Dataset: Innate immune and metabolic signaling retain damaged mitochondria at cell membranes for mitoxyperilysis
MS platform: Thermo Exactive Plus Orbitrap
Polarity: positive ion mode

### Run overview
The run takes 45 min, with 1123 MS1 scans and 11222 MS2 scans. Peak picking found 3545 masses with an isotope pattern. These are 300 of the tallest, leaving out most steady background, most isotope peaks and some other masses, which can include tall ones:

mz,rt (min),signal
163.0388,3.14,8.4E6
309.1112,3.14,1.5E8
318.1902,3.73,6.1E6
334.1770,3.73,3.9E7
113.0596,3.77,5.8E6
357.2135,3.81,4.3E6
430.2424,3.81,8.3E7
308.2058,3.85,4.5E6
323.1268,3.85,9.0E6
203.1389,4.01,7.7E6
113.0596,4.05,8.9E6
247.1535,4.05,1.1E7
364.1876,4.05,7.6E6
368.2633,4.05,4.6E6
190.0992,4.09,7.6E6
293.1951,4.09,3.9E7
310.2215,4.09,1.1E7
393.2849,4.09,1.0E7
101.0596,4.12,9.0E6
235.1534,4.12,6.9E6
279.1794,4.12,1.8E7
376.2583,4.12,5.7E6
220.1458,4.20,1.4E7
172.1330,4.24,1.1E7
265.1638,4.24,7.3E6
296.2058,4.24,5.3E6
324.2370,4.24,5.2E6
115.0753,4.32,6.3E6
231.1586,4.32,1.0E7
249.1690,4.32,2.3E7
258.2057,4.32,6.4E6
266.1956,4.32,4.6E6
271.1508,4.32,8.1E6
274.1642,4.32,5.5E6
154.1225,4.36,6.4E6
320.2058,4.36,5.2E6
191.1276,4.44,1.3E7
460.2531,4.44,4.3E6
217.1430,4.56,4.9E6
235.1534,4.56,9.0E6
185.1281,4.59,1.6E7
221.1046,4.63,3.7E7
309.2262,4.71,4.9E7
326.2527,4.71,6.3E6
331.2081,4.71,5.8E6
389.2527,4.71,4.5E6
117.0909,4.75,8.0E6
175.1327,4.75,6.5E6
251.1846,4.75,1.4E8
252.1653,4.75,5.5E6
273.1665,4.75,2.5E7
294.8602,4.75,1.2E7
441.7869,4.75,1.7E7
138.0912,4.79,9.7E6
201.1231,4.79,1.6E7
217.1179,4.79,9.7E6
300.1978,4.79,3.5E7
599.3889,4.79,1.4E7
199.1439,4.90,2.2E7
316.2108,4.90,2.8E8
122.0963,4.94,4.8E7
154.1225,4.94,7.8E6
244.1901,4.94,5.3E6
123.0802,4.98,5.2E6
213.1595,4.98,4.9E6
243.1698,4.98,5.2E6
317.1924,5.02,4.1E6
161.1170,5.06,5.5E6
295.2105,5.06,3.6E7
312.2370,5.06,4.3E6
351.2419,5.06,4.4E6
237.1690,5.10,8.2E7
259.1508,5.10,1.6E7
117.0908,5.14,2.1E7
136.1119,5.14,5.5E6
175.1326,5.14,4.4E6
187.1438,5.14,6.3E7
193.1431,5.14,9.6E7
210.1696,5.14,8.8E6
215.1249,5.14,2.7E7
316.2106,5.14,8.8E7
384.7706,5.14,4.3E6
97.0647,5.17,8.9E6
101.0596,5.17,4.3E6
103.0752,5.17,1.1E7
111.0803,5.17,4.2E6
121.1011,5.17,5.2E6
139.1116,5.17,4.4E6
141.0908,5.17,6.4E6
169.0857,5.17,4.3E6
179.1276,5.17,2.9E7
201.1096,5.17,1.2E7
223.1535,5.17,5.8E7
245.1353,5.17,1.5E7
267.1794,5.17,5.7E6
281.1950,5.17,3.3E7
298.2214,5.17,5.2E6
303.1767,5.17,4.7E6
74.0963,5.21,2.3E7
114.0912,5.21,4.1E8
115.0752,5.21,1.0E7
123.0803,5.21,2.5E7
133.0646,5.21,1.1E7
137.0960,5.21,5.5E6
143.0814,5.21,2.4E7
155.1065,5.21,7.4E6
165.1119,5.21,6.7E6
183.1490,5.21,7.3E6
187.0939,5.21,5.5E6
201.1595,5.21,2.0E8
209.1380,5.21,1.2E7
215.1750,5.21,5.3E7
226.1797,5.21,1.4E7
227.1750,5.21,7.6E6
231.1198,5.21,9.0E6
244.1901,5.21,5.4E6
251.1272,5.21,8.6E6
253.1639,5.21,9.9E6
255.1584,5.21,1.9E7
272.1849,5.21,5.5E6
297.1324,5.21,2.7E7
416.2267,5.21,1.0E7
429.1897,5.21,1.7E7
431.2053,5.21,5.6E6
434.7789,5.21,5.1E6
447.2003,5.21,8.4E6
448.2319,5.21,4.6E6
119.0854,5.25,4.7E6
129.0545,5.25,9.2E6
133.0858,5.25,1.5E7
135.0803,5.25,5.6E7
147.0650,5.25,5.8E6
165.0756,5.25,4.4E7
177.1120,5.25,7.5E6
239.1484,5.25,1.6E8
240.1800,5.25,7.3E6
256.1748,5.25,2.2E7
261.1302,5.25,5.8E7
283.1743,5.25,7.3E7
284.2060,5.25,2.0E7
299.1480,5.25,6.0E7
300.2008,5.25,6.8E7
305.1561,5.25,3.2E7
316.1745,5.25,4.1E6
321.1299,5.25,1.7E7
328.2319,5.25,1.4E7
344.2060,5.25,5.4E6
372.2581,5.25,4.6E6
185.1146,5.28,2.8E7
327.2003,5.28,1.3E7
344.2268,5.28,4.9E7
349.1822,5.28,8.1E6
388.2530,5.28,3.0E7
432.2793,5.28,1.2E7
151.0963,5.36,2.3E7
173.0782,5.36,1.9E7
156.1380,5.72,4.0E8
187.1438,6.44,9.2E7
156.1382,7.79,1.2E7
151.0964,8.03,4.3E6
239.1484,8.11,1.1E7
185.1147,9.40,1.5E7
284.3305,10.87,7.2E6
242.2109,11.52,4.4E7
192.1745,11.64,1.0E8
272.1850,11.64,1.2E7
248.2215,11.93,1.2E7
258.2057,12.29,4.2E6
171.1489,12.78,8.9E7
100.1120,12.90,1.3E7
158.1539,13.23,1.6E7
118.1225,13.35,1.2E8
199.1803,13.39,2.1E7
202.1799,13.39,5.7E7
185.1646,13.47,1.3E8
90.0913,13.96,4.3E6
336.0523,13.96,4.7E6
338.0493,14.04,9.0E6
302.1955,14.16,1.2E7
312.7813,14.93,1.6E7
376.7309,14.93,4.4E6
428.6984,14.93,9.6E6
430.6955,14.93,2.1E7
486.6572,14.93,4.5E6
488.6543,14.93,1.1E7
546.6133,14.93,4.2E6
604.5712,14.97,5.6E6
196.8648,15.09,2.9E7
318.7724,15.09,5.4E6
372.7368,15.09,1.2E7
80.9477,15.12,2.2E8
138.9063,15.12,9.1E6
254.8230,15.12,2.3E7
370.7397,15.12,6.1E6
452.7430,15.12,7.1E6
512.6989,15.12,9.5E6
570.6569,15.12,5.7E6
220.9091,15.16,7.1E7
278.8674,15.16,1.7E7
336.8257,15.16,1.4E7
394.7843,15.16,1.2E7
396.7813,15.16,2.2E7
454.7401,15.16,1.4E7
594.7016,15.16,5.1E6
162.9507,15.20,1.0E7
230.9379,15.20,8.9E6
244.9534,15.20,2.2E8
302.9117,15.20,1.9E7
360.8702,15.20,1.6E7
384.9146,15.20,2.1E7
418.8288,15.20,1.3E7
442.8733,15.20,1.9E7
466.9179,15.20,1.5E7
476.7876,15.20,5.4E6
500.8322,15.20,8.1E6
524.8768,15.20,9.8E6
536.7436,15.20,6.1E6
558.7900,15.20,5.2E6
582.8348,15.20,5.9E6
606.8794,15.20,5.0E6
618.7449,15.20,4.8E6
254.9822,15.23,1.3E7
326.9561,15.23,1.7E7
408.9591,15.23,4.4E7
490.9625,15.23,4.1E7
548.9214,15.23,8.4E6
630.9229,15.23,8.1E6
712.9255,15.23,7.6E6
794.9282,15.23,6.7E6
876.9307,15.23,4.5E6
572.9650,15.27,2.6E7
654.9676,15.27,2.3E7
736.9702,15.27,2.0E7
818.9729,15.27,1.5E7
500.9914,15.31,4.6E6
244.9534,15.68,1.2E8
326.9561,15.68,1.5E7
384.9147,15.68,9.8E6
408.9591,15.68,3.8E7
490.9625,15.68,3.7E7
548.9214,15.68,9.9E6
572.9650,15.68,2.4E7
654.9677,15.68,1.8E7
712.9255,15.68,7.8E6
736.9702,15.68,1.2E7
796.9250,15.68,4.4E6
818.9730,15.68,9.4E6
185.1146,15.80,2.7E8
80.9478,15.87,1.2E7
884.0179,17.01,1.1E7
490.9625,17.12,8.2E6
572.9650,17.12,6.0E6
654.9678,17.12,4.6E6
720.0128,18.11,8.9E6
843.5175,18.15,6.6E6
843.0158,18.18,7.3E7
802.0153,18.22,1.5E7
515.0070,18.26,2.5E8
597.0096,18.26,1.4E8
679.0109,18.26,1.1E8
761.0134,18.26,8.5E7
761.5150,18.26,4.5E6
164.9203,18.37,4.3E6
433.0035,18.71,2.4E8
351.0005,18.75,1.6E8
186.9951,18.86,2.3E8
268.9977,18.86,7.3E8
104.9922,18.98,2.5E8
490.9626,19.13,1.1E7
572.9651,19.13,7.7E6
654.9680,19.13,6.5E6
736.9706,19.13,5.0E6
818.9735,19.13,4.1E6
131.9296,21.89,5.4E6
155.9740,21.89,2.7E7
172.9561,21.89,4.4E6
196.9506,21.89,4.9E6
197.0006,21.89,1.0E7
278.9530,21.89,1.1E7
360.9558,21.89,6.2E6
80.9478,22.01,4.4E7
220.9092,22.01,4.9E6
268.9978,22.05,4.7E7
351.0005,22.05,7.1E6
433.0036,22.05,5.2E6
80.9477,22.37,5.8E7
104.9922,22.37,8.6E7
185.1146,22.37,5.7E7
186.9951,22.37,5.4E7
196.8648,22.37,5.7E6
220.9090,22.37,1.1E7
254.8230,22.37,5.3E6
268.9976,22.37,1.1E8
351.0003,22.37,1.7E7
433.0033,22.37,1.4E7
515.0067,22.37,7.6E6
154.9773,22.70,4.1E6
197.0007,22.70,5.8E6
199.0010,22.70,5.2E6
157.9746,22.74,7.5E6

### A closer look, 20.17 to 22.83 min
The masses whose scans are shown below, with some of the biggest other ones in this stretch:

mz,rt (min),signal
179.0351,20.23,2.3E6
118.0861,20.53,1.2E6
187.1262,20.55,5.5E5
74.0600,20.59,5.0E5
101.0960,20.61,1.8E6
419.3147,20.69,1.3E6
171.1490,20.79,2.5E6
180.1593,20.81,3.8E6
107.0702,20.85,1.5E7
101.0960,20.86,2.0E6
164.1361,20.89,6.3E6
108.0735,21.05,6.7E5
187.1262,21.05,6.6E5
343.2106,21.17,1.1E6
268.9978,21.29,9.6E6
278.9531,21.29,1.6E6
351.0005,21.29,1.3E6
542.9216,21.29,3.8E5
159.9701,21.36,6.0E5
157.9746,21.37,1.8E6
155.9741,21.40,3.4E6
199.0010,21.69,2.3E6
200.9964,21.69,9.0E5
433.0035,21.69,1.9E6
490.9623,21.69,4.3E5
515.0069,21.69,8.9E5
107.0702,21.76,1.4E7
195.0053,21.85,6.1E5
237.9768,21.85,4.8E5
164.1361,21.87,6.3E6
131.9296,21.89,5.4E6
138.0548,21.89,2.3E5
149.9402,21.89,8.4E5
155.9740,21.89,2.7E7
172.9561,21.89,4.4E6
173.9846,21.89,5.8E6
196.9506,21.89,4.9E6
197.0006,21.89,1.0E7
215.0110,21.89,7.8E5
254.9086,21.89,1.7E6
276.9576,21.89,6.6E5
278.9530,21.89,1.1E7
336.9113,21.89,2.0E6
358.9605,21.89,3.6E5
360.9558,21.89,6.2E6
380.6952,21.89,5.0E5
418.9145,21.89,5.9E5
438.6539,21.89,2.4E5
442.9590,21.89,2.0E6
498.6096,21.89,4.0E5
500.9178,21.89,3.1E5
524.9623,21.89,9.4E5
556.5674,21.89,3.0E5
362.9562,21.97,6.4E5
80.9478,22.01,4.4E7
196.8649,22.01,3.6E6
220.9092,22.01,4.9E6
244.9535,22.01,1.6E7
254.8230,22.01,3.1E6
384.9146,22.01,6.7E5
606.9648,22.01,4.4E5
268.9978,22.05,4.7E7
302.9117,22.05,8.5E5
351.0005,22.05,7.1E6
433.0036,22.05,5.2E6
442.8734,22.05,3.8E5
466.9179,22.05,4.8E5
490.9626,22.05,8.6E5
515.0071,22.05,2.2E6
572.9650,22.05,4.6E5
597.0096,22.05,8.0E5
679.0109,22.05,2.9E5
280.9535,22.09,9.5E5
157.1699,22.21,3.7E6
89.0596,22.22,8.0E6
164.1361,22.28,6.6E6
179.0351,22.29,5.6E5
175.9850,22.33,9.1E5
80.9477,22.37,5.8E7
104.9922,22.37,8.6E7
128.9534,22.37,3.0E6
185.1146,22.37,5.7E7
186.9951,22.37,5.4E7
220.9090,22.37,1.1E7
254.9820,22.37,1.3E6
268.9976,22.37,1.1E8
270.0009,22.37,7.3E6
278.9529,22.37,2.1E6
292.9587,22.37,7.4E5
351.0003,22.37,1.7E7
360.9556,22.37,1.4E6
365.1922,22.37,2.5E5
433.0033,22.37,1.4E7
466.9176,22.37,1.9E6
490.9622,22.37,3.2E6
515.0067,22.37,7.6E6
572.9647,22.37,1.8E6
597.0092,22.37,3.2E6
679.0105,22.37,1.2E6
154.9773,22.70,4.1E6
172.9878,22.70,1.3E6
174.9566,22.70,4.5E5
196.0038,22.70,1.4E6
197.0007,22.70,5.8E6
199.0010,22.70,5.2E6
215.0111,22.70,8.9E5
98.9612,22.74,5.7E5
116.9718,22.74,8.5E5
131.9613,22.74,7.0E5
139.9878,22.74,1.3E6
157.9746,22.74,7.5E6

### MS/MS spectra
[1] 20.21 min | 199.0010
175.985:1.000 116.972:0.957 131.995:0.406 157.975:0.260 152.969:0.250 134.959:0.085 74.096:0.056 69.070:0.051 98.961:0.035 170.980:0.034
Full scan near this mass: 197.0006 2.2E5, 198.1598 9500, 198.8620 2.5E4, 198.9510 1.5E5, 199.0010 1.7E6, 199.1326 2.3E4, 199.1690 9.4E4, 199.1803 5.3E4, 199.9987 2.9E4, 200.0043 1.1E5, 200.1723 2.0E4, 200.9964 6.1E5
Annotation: Reads as inorganic or metal-containing ion. Estimated probability 0.80.

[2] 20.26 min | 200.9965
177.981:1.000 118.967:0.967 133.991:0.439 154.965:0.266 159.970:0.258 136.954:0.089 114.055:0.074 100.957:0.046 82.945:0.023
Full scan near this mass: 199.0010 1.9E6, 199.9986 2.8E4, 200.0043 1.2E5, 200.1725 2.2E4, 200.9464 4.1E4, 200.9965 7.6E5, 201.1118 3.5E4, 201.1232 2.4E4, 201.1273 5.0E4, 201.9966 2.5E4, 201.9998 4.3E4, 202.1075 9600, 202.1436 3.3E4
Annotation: Reads as inorganic or metal-containing ion. Estimated probability 0.80.

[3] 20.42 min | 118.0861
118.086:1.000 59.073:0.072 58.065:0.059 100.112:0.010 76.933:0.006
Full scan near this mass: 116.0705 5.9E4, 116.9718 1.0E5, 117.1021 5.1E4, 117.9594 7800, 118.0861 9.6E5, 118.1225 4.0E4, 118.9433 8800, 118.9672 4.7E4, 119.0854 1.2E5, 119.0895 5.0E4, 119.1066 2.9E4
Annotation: The ion is C5H12NO2+. Estimated probability 1.00.
Annotated peaks: m/z 118.086 C5H12NO2+ precursor; m/z 58.065 C3H8N+

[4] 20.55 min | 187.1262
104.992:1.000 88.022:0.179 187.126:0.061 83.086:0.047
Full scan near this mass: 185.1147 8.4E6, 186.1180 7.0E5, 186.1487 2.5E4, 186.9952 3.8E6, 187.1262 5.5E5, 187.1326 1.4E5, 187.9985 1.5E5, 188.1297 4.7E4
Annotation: Ion formula probably C9H19N2S+. This scan alone may not settle the call. Some main peaks are unassigned, so the spectrum may be mixed. The spectrum may be mixed.

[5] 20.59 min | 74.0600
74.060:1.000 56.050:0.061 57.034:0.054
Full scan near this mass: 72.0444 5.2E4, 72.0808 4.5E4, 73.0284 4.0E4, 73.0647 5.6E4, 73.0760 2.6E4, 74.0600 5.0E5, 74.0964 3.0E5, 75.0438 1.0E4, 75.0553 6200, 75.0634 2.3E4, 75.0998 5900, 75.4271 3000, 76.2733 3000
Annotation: Likely formula C3H7NO ([M+H]+, ion C3H8NO+). Estimated probability 0.89.
Ranked candidates for C3H7NO [M+H]+: 0.39 Aminoacetone, CC(=O)CN; 0.09 Propanamide, CCC(N)=O; 0.03 2-aminoprop-2-en-1-ol, C=C(N)CO; 0.49 not listed
Annotated peaks: m/z 74.060 C3H8NO+ precursor; m/z 57.034 C3H5O+; m/z 56.050 C3H6N+

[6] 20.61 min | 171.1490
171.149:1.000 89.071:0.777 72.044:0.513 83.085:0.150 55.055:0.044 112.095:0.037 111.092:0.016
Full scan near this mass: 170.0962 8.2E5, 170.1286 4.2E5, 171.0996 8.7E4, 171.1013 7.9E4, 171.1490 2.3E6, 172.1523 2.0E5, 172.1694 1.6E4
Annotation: Likely formula C9H18N2O ([M+H]+, ion C9H19N2O+). Estimated probability 0.91.
Ranked candidates for C9H18N2O [M+H]+: 0.28 3-Cyclohexyl-1,1-dimethylurea, CN(C)C(=O)NC1CCCCC1; 0.72 not listed
Annotated peaks: m/z 171.149 C9H19N2O+ precursor; m/z 89.071 C3H9N2O+; m/z 83.085 C6H11+; m/z 72.044 C3H6NO+; m/z 55.055 C4H7+

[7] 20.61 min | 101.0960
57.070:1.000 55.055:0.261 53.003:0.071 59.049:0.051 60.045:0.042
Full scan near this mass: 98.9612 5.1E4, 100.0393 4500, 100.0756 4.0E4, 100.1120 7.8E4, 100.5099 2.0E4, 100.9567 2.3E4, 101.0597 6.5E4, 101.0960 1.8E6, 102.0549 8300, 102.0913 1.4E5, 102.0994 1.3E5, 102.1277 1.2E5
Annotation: Likely formula C6H12O ([M+H]+, ion C6H13O+). Estimated probability 0.90. Likely class: Organooxygen compounds.
Ranked candidates: 0.16 n-Butyl vinyl ether, C=COCCCC as [M+H]+; 0.04 2-Butoxyethanol, CCCCOCCO as [M+H-H2O]+; 0.04 1-ethenoxy-2-methylpropane, C=COCC(C)C as [M+H]+; 0.03 3-methylpentanal, CCC(C)CC=O as [M+H]+; 0.03 3,3-Dimethylbutyraldehyde, CC(C)(C)CC=O as [M+H]+; 0.70 not listed
Annotated peaks: m/z 59.049 C3H7O+; m/z 57.070 C4H9+; m/z 55.055 C4H7+

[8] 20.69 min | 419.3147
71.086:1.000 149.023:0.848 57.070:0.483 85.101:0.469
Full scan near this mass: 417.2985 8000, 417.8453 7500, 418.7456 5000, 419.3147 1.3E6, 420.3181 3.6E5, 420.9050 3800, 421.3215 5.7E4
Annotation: Formula only (level 4): C26H42O4, [M+H]+.
Annotated peaks: m/z 149.023 C8H5O3+; m/z 85.101 C6H13+; m/z 71.086 C5H11+; m/z 57.070 C4H9+

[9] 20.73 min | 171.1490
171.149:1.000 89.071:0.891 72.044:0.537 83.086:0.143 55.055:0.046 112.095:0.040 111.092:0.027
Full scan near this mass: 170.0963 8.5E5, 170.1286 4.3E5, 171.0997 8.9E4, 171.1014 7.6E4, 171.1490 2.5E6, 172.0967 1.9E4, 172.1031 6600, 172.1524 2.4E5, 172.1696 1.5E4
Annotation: Likely formula C9H18N2O ([M+H]+, ion C9H19N2O+). Estimated probability 0.91.
Ranked candidates for C9H18N2O [M+H]+: 0.28 3-Cyclohexyl-1,1-dimethylurea, CN(C)C(=O)NC1CCCCC1; 0.72 not listed
Annotated peaks: m/z 171.149 C9H19N2O+ precursor; m/z 89.071 C3H9N2O+; m/z 83.086 C6H11+; m/z 72.044 C3H6NO+; m/z 55.055 C4H7+

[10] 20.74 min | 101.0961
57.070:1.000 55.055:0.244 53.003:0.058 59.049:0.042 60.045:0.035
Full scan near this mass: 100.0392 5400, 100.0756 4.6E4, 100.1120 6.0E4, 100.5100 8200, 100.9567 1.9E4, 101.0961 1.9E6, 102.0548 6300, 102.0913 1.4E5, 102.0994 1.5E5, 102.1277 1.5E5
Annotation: Likely formula C6H12O ([M+H]+, ion C6H13O+). Estimated probability 0.91. Likely class: Organooxygen compounds.
Ranked candidates: 0.16 n-Butyl vinyl ether, C=COCCCC as [M+H]+; 0.04 2-Butoxyethanol, CCCCOCCO as [M+H-H2O]+; 0.04 1-ethenoxy-2-methylpropane, C=COCC(C)C as [M+H]+; 0.03 3-methylpentanal, CCC(C)CC=O as [M+H]+; 0.03 3,3-Dimethylbutyraldehyde, CC(C)(C)CC=O as [M+H]+; 0.70 not listed
Annotated peaks: m/z 59.049 C3H7O+; m/z 57.070 C4H9+; m/z 55.055 C4H7+

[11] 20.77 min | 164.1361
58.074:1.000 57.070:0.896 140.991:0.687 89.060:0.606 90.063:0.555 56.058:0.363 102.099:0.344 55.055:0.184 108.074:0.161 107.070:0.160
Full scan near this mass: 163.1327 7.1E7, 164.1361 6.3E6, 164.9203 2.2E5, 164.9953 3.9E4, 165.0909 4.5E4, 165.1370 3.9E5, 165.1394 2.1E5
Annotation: Losses from the precursor: C4H8 to 108.074.

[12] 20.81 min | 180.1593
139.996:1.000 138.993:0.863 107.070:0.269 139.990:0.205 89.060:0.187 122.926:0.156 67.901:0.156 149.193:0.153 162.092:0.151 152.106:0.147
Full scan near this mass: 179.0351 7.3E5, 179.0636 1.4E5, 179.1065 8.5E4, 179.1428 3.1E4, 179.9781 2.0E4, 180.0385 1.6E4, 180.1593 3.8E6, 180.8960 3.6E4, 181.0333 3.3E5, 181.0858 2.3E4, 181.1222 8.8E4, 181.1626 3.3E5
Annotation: Fragments with one fitting formula: 107.070 C4H11O3+.

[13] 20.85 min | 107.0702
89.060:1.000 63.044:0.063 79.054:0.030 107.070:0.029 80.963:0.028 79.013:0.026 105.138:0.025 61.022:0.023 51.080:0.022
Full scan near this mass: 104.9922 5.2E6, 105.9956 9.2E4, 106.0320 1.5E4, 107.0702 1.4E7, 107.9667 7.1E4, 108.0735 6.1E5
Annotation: [M+H]+ of C4H10O3, probably Diethylene glycol, OCCOCCO. Estimated probability 0.70. Likely class: Organooxygen compounds.
Ranked candidates for C4H10O3 [M+H]+: 0.70 Diethylene glycol, OCCOCCO; 0.30 not listed
Annotated peaks: m/z 107.070 C4H11O3+ precursor; m/z 89.060 C4H9O2+; m/z 63.044 C2H7O2+

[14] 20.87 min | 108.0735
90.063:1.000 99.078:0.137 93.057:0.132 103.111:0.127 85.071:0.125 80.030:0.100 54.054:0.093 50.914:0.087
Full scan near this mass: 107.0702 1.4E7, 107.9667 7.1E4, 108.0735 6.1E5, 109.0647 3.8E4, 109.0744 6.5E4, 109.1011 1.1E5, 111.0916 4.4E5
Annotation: Ion formula probably C4H11O3+. The selected precursor is its M+1 isotope peak.

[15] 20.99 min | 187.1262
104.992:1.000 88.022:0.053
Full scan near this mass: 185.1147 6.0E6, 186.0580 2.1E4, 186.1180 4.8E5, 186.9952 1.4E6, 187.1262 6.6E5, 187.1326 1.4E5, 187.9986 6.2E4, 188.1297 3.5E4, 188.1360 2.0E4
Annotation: Ion formula probably C9H19N2S+. This scan alone may not settle the call. Some main peaks are unassigned, so the spectrum may be mixed. The spectrum may be mixed.

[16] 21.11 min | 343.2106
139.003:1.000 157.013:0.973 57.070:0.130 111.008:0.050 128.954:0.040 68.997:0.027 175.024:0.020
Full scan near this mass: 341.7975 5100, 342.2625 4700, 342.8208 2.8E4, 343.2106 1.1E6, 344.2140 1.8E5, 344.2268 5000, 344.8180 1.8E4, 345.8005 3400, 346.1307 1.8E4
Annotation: Tentatively tributyl (Z)-prop-1-ene-1,2,3-tricarboxylate, CCCCOC(=O)C=C(CC(=O)OCCCC)C(=O)OCCCC or a related isomer (C18H30O6, [M+H]+). Estimated probability 0.53. Likely class: Carboxylic acids and derivatives.
Annotated peaks: m/z 157.013 C6H5O5+; m/z 111.008 C5H3O3+; m/z 57.070 C4H9+

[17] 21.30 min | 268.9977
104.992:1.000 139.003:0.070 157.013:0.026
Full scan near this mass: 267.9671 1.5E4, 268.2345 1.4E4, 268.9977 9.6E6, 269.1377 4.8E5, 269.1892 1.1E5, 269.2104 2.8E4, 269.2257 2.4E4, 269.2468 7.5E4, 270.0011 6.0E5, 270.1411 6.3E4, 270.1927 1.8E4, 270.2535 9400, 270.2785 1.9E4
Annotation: Tentative formulas, best first: C6H10N2O6PS+, score 0.12.

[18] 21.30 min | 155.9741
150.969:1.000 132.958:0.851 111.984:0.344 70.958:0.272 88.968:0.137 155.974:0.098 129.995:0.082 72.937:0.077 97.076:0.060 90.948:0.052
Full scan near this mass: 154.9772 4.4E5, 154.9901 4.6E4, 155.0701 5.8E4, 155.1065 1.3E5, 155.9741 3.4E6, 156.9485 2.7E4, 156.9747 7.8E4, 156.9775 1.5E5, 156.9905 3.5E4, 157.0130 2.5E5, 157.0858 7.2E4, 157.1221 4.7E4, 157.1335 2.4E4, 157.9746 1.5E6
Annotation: Reads as inorganic or metal-containing ion. Estimated probability 0.80.

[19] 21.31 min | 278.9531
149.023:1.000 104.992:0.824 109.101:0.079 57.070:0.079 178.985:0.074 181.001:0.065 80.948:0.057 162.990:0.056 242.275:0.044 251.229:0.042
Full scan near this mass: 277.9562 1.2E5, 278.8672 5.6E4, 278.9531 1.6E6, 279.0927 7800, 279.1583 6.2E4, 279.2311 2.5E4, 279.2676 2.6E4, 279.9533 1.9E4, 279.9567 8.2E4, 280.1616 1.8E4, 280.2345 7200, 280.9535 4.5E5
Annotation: Fragments with one fitting formula: 57.070 C4H9+.

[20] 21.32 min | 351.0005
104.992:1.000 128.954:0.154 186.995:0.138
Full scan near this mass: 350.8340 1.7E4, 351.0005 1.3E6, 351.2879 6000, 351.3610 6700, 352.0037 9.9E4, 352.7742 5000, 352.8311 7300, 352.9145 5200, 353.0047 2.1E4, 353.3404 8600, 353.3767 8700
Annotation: Likely salt cluster ion: C8H12O8Na5+. Estimated probability 0.79.

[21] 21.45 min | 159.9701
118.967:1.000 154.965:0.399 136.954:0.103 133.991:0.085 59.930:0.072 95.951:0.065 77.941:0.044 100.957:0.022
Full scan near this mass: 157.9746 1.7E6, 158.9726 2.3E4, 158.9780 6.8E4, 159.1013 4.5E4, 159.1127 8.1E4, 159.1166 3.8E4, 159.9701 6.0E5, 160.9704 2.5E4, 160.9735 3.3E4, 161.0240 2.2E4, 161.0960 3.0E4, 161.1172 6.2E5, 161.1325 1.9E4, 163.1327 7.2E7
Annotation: Reads as inorganic or metal-containing ion. Estimated probability 0.80.

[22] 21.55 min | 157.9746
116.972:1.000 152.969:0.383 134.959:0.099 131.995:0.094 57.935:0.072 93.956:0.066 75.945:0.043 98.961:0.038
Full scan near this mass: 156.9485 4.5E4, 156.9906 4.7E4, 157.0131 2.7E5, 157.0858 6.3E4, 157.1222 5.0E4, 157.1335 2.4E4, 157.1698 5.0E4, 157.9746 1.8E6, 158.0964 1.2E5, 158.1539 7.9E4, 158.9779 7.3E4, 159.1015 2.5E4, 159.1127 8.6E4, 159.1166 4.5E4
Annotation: Reads as inorganic or metal-containing ion. Estimated probability 0.80.

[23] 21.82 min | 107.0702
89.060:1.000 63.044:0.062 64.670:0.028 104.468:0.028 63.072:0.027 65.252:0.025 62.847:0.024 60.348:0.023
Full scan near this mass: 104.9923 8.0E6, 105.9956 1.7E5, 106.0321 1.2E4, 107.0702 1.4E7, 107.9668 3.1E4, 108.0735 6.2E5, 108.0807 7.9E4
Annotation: The ion is C4H11O3+. Estimated probability 0.90.
Ranked candidates for C4H10O3 [M+H]+: 0.30 Diethylene glycol, OCCOCCO; 0.10 1,2,4-Butanetriol, OCCC(O)CO; 0.04 3-methoxypropane-1,2-diol, COCC(O)CO; 0.56 not listed
Annotated peaks: m/z 89.060 C4H9O2+; m/z 63.044 C2H7O2+

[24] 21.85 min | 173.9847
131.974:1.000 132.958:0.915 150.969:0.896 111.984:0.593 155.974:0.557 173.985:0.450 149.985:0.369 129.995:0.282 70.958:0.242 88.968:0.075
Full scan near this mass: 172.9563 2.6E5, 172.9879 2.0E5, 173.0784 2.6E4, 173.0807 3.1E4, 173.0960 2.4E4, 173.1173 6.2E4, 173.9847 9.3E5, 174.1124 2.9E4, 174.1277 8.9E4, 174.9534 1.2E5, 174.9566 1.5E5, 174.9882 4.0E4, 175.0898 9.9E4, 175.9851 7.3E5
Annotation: Reads as inorganic or metal-containing ion. Estimated probability 0.80.

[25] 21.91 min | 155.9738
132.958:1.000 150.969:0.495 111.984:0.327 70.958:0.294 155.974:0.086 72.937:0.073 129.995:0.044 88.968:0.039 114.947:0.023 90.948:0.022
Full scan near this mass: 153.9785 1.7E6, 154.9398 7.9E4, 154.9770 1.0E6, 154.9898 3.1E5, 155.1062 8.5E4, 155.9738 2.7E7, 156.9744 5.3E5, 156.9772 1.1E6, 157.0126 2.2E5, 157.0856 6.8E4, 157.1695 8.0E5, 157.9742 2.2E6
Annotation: Reads as inorganic or metal-containing ion. Estimated probability 0.80.

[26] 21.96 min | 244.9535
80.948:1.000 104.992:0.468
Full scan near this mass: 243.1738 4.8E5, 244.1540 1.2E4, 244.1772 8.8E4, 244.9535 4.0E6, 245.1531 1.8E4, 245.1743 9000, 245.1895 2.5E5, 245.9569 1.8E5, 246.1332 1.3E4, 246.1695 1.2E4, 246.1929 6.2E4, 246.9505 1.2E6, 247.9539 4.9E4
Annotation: Reads as inorganic or metal-containing ion. Estimated probability 0.80.

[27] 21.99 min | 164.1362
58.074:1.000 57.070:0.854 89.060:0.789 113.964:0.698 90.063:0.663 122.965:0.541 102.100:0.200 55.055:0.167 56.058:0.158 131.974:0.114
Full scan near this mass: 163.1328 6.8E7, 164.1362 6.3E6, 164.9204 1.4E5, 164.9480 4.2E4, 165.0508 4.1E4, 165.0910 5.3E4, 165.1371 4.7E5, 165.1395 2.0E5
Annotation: No confident match or formula.

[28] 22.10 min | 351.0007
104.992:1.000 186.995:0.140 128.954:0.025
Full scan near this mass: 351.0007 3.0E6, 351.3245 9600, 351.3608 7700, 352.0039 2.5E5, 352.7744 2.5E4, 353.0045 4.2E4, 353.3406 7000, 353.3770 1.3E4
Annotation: Likely salt cluster ion: C8H12O8Na5+. Estimated probability 0.91.

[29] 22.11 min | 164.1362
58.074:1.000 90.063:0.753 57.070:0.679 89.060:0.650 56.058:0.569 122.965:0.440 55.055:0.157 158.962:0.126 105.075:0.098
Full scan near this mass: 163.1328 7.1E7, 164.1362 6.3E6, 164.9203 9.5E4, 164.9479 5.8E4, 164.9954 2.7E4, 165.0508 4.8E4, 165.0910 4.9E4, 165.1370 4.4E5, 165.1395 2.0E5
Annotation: Not annotated.

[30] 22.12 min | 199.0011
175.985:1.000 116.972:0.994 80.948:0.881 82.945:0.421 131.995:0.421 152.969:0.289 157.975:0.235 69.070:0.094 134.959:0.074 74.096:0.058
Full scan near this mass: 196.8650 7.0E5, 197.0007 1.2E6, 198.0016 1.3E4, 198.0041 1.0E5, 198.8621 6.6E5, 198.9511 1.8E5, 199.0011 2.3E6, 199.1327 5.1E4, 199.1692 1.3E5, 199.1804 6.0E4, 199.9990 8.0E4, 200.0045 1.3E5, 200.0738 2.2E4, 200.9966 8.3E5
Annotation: Reads as inorganic or metal-containing ion. Estimated probability 0.80.

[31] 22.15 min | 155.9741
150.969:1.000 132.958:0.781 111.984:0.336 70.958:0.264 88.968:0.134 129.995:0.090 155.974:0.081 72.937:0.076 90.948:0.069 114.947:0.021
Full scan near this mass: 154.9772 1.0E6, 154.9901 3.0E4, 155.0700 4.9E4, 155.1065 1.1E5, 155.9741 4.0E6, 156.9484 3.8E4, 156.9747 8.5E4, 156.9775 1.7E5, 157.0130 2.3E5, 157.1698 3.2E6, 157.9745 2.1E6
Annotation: Reads as inorganic or metal-containing ion. Estimated probability 0.80.

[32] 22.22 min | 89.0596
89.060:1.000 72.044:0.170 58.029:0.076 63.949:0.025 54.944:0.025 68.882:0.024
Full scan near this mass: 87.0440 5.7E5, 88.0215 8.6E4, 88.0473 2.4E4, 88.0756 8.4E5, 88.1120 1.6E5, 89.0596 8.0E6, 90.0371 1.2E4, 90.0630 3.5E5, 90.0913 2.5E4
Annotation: Fragments with one fitting formula: 58.029 C2H4NO+.

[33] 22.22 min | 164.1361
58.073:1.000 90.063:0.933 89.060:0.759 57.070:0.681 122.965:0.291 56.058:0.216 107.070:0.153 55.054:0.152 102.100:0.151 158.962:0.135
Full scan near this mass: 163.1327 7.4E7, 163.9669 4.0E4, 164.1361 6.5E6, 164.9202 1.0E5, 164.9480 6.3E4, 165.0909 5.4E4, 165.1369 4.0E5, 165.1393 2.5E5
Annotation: No annotation.

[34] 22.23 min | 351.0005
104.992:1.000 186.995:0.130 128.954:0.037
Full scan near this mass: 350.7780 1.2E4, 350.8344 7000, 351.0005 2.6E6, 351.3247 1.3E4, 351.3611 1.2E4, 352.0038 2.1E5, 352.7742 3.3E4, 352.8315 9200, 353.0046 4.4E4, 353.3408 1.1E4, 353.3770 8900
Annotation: Likely salt cluster ion: C8H12O8Na5+. Estimated probability 0.91.

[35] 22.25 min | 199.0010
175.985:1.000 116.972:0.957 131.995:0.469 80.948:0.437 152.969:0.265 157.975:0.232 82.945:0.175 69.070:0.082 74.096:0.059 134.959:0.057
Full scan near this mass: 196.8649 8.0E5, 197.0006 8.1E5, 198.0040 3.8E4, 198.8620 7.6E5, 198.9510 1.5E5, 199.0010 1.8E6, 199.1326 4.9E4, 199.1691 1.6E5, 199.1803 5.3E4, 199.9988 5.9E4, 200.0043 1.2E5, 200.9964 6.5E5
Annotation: Reads as inorganic or metal-containing ion. Estimated probability 0.80.

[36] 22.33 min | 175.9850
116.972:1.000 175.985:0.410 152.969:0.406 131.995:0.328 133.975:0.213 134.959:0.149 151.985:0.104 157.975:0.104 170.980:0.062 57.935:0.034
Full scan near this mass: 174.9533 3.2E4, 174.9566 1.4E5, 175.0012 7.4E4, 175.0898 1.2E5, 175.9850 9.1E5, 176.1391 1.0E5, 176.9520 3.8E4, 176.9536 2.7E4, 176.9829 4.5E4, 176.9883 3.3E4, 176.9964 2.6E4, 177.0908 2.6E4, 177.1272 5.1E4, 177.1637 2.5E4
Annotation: Reads as inorganic or metal-containing ion. Estimated probability 0.80.

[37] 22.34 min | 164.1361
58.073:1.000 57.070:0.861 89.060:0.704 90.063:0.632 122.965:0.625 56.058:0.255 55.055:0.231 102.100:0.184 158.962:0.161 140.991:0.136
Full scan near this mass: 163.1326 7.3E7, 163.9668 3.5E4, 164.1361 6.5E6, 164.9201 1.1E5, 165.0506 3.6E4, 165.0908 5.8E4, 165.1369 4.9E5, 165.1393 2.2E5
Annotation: No annotation.

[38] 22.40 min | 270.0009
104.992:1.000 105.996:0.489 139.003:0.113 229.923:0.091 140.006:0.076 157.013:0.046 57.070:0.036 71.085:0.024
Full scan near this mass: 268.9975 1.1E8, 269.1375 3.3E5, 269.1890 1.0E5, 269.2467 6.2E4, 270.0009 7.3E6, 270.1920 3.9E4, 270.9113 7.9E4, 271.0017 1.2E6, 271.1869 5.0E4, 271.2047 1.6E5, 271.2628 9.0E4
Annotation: Tentative formulas, best first: C7H13NO4PS2+, score 0.08.

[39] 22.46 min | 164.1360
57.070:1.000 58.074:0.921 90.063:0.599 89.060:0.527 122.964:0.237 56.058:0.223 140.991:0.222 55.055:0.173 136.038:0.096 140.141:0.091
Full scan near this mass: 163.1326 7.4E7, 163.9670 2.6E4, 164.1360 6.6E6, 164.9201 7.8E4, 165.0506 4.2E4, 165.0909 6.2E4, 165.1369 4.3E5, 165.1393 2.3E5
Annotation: Unassigned.

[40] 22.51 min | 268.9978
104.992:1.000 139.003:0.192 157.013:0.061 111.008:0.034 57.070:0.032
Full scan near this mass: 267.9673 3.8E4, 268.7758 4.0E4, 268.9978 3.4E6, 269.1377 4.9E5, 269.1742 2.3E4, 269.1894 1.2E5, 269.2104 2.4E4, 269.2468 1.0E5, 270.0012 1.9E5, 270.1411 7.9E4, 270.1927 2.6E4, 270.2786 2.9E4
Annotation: Fragments with one fitting formula: 157.013 C6H5O5+. Tentative formulas, best first: C6H10N2O6PS+, score 0.14.

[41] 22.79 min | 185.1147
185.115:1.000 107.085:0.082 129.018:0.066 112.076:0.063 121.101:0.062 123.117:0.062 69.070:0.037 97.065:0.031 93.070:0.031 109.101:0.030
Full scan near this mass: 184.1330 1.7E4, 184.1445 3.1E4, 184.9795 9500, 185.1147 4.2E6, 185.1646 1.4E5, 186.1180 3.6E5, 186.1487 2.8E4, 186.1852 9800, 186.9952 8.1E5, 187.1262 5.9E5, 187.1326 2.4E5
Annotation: Fragments with one fitting formula: 112.076 C6H10NO+.

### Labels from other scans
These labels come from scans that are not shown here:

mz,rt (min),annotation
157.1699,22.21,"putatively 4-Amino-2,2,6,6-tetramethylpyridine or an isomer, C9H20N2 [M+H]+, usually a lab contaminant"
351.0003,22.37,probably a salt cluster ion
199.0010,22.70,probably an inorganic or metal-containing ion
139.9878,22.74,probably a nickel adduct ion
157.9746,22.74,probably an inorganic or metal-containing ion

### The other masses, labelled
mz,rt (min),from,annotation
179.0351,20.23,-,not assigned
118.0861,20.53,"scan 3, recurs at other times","C5H12NO2+ (perhaps background, or a peak's tail)"
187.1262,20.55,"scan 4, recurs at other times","tentatively C9H19N2S+ (the spectrum may be mixed) (perhaps background, or a peak's tail)"
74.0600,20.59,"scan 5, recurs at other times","probably C3H7NO [M+H]+ (perhaps background, or a peak's tail)"
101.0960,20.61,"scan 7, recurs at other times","probably C6H12O [M+H]+ (perhaps background, or a peak's tail)"
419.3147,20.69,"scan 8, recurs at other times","probably C26H42O4 [M+H]+ (perhaps background, or a peak's tail)"
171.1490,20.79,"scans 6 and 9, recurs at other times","probably C9H18N2O [M+H]+ (perhaps background, or a peak's tail)"
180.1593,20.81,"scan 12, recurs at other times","not assigned (perhaps background, or a peak's tail)"
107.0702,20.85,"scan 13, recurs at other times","likely Diethylene glycol, C4H10O3 [M+H]+, usually a lab contaminant (perhaps background, or a peak's tail)"
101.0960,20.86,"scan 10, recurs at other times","probably C6H12O [M+H]+ (perhaps background, or a peak's tail)"
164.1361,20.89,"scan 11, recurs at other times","not assigned (perhaps background, or a peak's tail)"
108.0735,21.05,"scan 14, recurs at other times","perhaps an isotope peak of C4H11O3+ (perhaps background, or a peak's tail)"
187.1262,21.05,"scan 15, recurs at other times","tentatively C9H19N2S+ (the spectrum may be mixed) (perhaps background, or a peak's tail)"
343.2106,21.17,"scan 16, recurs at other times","tentatively tributyl (Z)-prop-1-ene-1,2,3-tricarboxylate or an isomer, C18H30O6 [M+H]+, usually a lab contaminant (perhaps background, or a peak's tail)"
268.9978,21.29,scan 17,not assigned
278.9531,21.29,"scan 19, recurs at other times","not assigned (perhaps background, or a peak's tail)"
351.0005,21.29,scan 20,probably a salt cluster ion
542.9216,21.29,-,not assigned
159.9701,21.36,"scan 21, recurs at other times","probably an inorganic or metal-containing ion (perhaps background, or a peak's tail)"
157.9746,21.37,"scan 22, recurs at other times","probably an inorganic or metal-containing ion (perhaps background, or a peak's tail)"
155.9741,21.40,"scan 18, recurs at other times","probably an inorganic or metal-containing ion (perhaps background, or a peak's tail)"
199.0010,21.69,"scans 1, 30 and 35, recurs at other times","probably an inorganic or metal-containing ion (perhaps background, or a peak's tail)"
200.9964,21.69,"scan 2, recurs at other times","probably an inorganic or metal-containing ion (perhaps background, or a peak's tail)"
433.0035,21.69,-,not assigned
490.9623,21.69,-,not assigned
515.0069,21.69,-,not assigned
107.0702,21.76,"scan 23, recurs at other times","C4H11O3+ (perhaps background, or a peak's tail)"
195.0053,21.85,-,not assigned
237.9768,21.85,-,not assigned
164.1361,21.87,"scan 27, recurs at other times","not assigned (perhaps background, or a peak's tail)"
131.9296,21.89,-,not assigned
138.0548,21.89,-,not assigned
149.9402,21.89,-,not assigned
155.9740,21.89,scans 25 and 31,probably an inorganic or metal-containing ion
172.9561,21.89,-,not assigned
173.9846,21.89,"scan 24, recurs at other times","probably an inorganic or metal-containing ion (perhaps background, or a peak's tail)"
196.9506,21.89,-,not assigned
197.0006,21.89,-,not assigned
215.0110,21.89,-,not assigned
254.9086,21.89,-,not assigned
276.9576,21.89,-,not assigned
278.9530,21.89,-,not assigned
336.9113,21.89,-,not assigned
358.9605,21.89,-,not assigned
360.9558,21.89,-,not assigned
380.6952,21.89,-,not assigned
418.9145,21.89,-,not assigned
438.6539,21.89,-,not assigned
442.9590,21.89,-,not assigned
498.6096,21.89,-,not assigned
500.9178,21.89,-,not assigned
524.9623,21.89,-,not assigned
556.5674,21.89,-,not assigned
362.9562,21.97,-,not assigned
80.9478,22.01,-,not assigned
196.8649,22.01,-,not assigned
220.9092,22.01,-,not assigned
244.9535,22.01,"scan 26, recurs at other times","probably an inorganic or metal-containing ion (perhaps background, or a peak's tail)"
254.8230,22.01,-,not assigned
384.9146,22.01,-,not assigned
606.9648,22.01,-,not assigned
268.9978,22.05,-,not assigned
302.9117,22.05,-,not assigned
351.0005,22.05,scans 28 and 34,probably a salt cluster ion
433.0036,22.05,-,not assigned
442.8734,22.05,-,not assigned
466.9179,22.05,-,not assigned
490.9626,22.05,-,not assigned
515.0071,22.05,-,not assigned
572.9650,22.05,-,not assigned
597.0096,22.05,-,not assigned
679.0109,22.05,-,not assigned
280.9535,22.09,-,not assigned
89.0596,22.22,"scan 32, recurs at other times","not assigned (perhaps background, or a peak's tail)"
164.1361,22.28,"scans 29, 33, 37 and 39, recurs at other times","not assigned (perhaps background, or a peak's tail)"
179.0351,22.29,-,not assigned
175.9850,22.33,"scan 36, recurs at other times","probably an inorganic or metal-containing ion (perhaps background, or a peak's tail)"
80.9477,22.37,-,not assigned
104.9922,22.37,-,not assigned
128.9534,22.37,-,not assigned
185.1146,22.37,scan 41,not assigned
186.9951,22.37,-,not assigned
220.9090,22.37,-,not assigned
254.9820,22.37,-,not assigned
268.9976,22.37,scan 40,not assigned
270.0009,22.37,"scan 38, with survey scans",probably an isotope peak of 268.9976
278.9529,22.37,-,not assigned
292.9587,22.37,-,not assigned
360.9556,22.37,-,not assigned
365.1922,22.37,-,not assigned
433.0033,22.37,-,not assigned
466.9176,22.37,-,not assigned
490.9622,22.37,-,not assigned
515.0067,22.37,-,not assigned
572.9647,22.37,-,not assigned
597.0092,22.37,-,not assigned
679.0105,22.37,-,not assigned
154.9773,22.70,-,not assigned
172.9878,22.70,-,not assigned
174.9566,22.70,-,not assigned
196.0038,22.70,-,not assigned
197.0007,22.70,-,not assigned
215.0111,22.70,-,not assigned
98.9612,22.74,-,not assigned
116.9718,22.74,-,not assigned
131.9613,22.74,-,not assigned